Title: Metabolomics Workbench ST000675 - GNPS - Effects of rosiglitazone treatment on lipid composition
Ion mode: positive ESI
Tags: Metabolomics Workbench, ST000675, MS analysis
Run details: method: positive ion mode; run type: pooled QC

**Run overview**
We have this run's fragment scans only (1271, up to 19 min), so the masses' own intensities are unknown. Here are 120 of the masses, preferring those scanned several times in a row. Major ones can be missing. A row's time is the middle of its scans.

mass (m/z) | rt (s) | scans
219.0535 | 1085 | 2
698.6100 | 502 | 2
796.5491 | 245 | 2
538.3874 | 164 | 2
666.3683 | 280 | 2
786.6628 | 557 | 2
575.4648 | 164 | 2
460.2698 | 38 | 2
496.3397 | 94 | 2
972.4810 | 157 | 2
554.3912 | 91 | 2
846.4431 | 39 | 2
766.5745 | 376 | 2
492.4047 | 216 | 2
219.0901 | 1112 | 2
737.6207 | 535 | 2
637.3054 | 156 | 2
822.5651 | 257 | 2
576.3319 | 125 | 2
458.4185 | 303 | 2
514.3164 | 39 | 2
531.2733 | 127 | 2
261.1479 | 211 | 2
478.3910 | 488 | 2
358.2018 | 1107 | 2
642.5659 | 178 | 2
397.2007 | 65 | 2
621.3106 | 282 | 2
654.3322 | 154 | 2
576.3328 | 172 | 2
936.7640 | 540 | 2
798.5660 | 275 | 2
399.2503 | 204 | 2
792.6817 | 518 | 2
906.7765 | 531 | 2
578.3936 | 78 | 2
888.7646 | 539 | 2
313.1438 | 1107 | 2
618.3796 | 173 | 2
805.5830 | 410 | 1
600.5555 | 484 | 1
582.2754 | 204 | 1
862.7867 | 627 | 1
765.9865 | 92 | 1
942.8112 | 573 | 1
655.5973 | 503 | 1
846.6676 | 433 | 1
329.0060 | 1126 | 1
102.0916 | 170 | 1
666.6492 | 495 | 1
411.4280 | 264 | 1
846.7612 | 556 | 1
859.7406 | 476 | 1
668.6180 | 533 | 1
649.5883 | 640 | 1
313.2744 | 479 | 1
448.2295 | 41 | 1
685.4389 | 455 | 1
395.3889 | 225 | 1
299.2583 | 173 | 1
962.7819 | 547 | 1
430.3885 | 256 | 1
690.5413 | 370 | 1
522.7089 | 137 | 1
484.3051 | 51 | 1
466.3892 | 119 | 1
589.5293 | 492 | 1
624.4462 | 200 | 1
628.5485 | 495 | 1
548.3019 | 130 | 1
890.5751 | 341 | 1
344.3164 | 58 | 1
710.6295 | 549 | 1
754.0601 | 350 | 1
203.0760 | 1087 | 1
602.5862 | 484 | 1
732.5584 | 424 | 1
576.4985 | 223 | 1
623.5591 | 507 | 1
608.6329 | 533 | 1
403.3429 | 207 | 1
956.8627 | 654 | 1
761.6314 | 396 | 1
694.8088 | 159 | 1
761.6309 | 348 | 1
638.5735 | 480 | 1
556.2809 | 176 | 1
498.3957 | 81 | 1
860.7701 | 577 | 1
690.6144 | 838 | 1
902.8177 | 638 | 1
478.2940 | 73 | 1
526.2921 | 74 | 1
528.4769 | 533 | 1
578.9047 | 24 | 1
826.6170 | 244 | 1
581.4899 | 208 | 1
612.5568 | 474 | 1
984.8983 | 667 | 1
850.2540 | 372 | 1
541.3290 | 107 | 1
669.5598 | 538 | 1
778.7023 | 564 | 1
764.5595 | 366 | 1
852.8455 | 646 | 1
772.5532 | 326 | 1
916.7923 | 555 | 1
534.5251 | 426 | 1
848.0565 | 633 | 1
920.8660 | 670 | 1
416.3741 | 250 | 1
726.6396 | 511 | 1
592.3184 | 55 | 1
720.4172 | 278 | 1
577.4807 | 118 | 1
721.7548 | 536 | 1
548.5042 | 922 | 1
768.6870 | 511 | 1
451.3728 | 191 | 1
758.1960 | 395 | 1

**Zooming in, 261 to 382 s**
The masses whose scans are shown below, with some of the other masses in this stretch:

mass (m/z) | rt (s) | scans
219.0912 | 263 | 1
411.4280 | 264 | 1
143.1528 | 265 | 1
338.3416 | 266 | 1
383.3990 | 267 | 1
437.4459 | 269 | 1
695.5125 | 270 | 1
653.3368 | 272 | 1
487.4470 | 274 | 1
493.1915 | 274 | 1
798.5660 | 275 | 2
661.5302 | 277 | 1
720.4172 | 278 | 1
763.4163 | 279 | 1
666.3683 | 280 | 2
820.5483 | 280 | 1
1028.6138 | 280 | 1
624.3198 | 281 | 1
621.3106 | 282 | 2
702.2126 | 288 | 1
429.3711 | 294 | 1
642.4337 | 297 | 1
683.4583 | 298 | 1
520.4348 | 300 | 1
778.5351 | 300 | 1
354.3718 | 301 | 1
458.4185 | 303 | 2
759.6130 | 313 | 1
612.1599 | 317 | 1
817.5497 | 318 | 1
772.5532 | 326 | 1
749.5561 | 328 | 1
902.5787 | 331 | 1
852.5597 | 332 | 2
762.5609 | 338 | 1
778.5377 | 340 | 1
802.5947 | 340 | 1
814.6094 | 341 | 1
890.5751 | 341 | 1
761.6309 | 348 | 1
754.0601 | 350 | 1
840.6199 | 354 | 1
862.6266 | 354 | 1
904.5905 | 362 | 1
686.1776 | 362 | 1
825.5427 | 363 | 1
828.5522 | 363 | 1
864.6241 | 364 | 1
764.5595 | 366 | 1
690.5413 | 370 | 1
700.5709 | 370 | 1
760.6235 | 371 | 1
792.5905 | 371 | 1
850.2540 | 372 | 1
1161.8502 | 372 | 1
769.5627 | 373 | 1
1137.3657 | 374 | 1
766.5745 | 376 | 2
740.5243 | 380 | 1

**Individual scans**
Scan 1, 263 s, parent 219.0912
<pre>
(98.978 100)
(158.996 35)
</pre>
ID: Reads as metal adduct ion.

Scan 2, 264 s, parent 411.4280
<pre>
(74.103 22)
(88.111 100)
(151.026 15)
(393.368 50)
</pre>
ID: Tentative composition C26H55N2O+. A better scan would help confirm this.
Fragment ions:
88.111 = C5H14N+

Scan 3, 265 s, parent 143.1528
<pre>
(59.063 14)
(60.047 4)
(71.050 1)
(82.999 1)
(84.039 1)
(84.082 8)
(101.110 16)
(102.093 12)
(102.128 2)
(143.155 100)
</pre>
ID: Low-mass fragments fit 102.128 C6H16N+.

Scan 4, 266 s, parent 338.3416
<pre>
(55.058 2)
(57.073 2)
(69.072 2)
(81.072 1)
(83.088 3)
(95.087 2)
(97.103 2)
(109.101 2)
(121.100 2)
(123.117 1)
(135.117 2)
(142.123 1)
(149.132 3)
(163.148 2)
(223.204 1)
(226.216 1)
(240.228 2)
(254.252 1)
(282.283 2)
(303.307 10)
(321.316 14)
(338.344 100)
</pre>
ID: A weak lead: FA 22:1 amide, C22H43NO, [M+H]+.
Fragment ions:
109.101 = C8H13+
123.117 = C9H15+
135.117 = C10H15+
142.123 = C8H16NO+
149.132 = C11H17+
163.148 = C12H19+
226.216 = C14H28NO+
303.307 = C22H39+ loss of H2O + NH3
321.316 = C22H41O+ loss of NH3
338.344 = C22H44NO+ precursor

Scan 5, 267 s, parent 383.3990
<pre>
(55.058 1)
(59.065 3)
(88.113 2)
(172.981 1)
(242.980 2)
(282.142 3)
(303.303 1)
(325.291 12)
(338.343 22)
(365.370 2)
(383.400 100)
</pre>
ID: Tentative composition C24H51N2O+. A better scan would help confirm this.
Fragment ions:
88.113 = C5H14N+
338.343 = C22H44NO+ loss of C2H7N
383.400 = C24H51N2O+ precursor
Structure candidates for C24H50N2O [M+H]+, most likely first:
N-[4-(dimethylamino)butyl]octadecanamide, CCCCCCCCCCCCCCCCCC(=O)NCCCCN(C)C, p=7%
N-[3-(dimethylamino)propyl]nonadecanamide, CCCCCCCCCCCCCCCCCCC(=O)NCCCN(C)C, p=4%
other, p=89%

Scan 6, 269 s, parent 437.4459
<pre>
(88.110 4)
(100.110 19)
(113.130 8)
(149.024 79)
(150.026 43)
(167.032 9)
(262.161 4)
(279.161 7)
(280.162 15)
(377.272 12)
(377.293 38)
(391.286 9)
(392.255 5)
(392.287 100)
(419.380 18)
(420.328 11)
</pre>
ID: Composition C28H57N2O+; not identified further. A better scan would help confirm this.

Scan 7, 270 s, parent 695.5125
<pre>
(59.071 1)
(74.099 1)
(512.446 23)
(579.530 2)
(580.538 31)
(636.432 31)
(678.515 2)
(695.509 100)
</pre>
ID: Composition C37H73N2NaO6P+; not identified further. This ion alone may not settle the call.

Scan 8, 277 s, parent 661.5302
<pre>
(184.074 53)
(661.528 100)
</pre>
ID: Likely formula C36H73N2O6P ([M+H]+, ion C36H74N2O6P+). Class: Sphingolipids.
Fragment ions:
184.074 = C5H15NO4P+
661.528 = C36H74N2O6P+ precursor

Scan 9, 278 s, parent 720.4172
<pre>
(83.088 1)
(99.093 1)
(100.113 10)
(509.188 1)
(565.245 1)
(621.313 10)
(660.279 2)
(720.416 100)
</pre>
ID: Low-mass fragments fit 100.113 C6H14N+, 99.093 C5H11N2+.

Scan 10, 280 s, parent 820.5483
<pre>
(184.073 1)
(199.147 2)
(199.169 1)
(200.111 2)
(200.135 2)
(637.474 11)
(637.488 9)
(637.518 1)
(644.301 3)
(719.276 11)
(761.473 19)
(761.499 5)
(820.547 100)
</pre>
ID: Likely formula C44H80NO9P ([M+Na]+, ion C44H80NNaO9P+).
Fragment ions:
199.169 = C12H23O2+
761.473 = C41H71NaO9P+ loss of C3H9N
820.547 = C44H80NNaO9P+ precursor

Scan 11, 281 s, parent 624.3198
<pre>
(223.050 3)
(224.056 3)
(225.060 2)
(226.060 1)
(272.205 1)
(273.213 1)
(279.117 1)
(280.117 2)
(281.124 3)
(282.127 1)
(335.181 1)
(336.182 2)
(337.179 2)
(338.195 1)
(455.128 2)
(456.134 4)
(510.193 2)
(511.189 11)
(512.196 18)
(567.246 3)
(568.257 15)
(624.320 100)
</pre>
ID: Formula candidates: C32H50NO9S+ 0.17. Precursor loses C4H8 to 568.257.

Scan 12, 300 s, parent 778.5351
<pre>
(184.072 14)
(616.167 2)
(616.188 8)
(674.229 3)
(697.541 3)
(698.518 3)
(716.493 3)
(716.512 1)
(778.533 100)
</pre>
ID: [M+H]+ of PC 36:6, C44H76NO8P (rule-based lipid annotation).
Fragment ions:
698.518 = C39H73NO7P+ loss of C5H4O
778.533 = C44H77NO8P+ precursor

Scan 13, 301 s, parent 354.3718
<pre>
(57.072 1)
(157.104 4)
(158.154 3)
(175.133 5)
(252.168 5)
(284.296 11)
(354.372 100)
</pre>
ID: [M+H]+ of C23H47NO; a weak lead is N-(3-methylbutyl)octadecanamide, CCCCCCCCCCCCCCCCCC(=O)NCCC(C)C or something close to it.
Fragment ions:
158.154 = C9H20NO+
284.296 = C18H38NO+ loss of C5H10
354.372 = C23H48NO+ precursor
Structure candidates for C23H47NO [M+H]+, most likely first:
N-(3-methylbutyl)octadecanamide, CCCCCCCCCCCCCCCCCC(=O)NCCC(C)C, p=38%
other, p=62%

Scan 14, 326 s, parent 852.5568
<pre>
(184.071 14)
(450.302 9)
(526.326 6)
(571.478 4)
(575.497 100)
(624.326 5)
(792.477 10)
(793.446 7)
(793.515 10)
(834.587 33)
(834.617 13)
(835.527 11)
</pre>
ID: Likely formula C43H79O13P ([M+NH4]+, ion C43H83NO13P+). Class: Glycerophospholipids.

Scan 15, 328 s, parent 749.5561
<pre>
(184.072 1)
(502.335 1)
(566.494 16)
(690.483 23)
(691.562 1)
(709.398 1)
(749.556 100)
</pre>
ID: Likely formula C41H79N2O6P ([M+Na]+, ion C41H79N2NaO6P+). Class: Sphingolipids.
Fragment ions:
690.483 = C38H70NNaO6P+ loss of C3H9N
749.556 = C41H79N2NaO6P+ precursor

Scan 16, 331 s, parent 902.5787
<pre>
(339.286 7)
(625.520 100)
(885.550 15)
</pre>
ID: Lipid: PI 38:5 (C47H81O13P, [M+NH4]+).
Fragment ions:
885.550 = C47H82O13P+ loss of NH3

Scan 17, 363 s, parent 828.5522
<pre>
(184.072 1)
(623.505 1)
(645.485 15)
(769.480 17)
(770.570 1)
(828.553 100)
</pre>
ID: Likely formula C46H80NO8P ([M+Na]+, ion C46H80NNaO8P+). Class: Glycerophospholipids.
Fragment ions:
769.480 = C43H71NaO8P+ loss of C3H9N
828.553 = C46H80NNaO8P+ precursor

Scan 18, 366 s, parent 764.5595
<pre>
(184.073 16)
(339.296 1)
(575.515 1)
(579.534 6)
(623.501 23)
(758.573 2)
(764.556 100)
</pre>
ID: Level 3: PC O-36:6 | C44H78NO7P | [M+H]+.
Fragment ions:
184.073 = C5H15NO4P+
579.534 = C37H71O4+
764.556 = C44H79NO7P+ precursor

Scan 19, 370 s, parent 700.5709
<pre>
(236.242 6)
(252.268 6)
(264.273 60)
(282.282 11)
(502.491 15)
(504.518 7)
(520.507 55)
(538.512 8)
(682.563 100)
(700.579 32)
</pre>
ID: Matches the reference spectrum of HexCer 34:1;O2: C40H77NO8, ion [M+H]+. Class: hexosylceramide.
Fragment ions:
252.268 = C17H34N+
520.507 = C34H66NO2+
682.563 = C40H76NO7+ loss of H2O
700.579 = C40H78NO8+ precursor

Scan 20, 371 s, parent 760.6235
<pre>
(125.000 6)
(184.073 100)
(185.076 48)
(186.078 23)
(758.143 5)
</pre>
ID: ether phosphatidylcholine; PC O-35:1; C43H86NO7P; [M+H]+.
Fragment ions:
125.000 = C2H6O4P+
184.073 = C5H15NO4P+

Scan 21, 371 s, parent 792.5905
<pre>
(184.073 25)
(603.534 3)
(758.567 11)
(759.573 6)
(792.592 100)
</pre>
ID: Lipid: PC O-38:6 (C46H82NO7P, [M+H]+).
Fragment ions:
184.073 = C5H15NO4P+
603.534 = C39H71O4+
792.592 = C46H83NO7P+ precursor

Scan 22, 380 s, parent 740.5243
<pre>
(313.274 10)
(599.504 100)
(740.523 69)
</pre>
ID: Composition C41H75NO8P+; not identified further. Class: Glycerophospholipids.
Fragment ions:
313.274 = C19H37O3+
599.504 = C39H67O4+
740.523 = C41H75NO8P+ precursor

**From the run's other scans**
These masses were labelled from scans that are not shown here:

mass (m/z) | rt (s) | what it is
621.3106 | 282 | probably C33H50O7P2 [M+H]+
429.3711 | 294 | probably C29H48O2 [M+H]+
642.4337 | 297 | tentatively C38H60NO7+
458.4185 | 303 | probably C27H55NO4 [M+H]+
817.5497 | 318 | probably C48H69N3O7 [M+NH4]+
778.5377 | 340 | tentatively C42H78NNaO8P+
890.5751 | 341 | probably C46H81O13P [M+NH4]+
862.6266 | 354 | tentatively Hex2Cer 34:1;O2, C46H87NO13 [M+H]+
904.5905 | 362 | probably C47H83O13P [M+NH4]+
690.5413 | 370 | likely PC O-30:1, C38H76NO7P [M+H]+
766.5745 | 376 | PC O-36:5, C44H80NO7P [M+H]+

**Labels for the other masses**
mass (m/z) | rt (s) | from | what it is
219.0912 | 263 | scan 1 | probably a metal adduct ion
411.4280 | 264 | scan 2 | tentatively C26H55N2O+
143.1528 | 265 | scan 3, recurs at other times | unassigned (perhaps background, or a peak's tail)
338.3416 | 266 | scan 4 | tentatively FA 22:1 amide, C22H43NO [M+H]+, usually a lab contaminant
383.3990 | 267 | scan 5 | tentatively C24H51N2O+
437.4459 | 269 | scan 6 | probably C28H57N2O+
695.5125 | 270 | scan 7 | probably C37H73N2NaO6P+
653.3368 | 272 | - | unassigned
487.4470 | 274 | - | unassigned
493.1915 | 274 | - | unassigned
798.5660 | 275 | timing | probably [M+H]+ of the molecule that gives 820.5483 (C44H80NO9P)
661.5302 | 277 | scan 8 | probably C36H73N2O6P [M+H]+
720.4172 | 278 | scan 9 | unassigned
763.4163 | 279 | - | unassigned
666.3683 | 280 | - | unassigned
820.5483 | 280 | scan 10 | probably C44H80NO9P [M+Na]+
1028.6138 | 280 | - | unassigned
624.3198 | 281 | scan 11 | unassigned
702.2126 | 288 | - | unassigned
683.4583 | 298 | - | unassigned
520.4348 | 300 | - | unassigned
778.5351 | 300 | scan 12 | PC 36:6, C44H76NO8P [M+H]+
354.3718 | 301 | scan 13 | tentatively N-(3-methylbutyl)octadecanamide or an isomer, C23H47NO [M+H]+
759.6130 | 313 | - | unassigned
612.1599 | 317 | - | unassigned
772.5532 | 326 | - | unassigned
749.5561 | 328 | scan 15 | probably C41H79N2O6P [M+Na]+
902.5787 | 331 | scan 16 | PI 38:5, C47H81O13P [M+NH4]+
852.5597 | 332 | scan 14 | probably C43H79O13P [M+NH4]+
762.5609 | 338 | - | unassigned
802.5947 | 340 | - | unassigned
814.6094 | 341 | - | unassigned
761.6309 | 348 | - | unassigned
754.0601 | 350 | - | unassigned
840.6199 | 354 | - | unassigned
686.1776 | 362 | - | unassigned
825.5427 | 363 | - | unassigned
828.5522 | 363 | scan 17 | probably C46H80NO8P [M+Na]+
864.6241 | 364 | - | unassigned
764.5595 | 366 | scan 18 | PC O-36:6, C44H78NO7P [M+H]+
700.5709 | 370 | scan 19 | putatively HexCer 34:1;O2, C40H77NO8 [M+H]+
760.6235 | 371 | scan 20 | PC O-35:1, C43H86NO7P [M+H]+
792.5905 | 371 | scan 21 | PC O-38:6, C46H82NO7P [M+H]+
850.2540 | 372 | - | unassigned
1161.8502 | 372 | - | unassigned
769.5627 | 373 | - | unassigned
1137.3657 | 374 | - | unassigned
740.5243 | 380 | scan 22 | C41H75NO8P+

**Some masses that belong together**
- At 280 s, 2 masses probably come from one molecule, C44H80NO9P: 820.5483 [M+Na]+ and 798.5660 [M+H]+.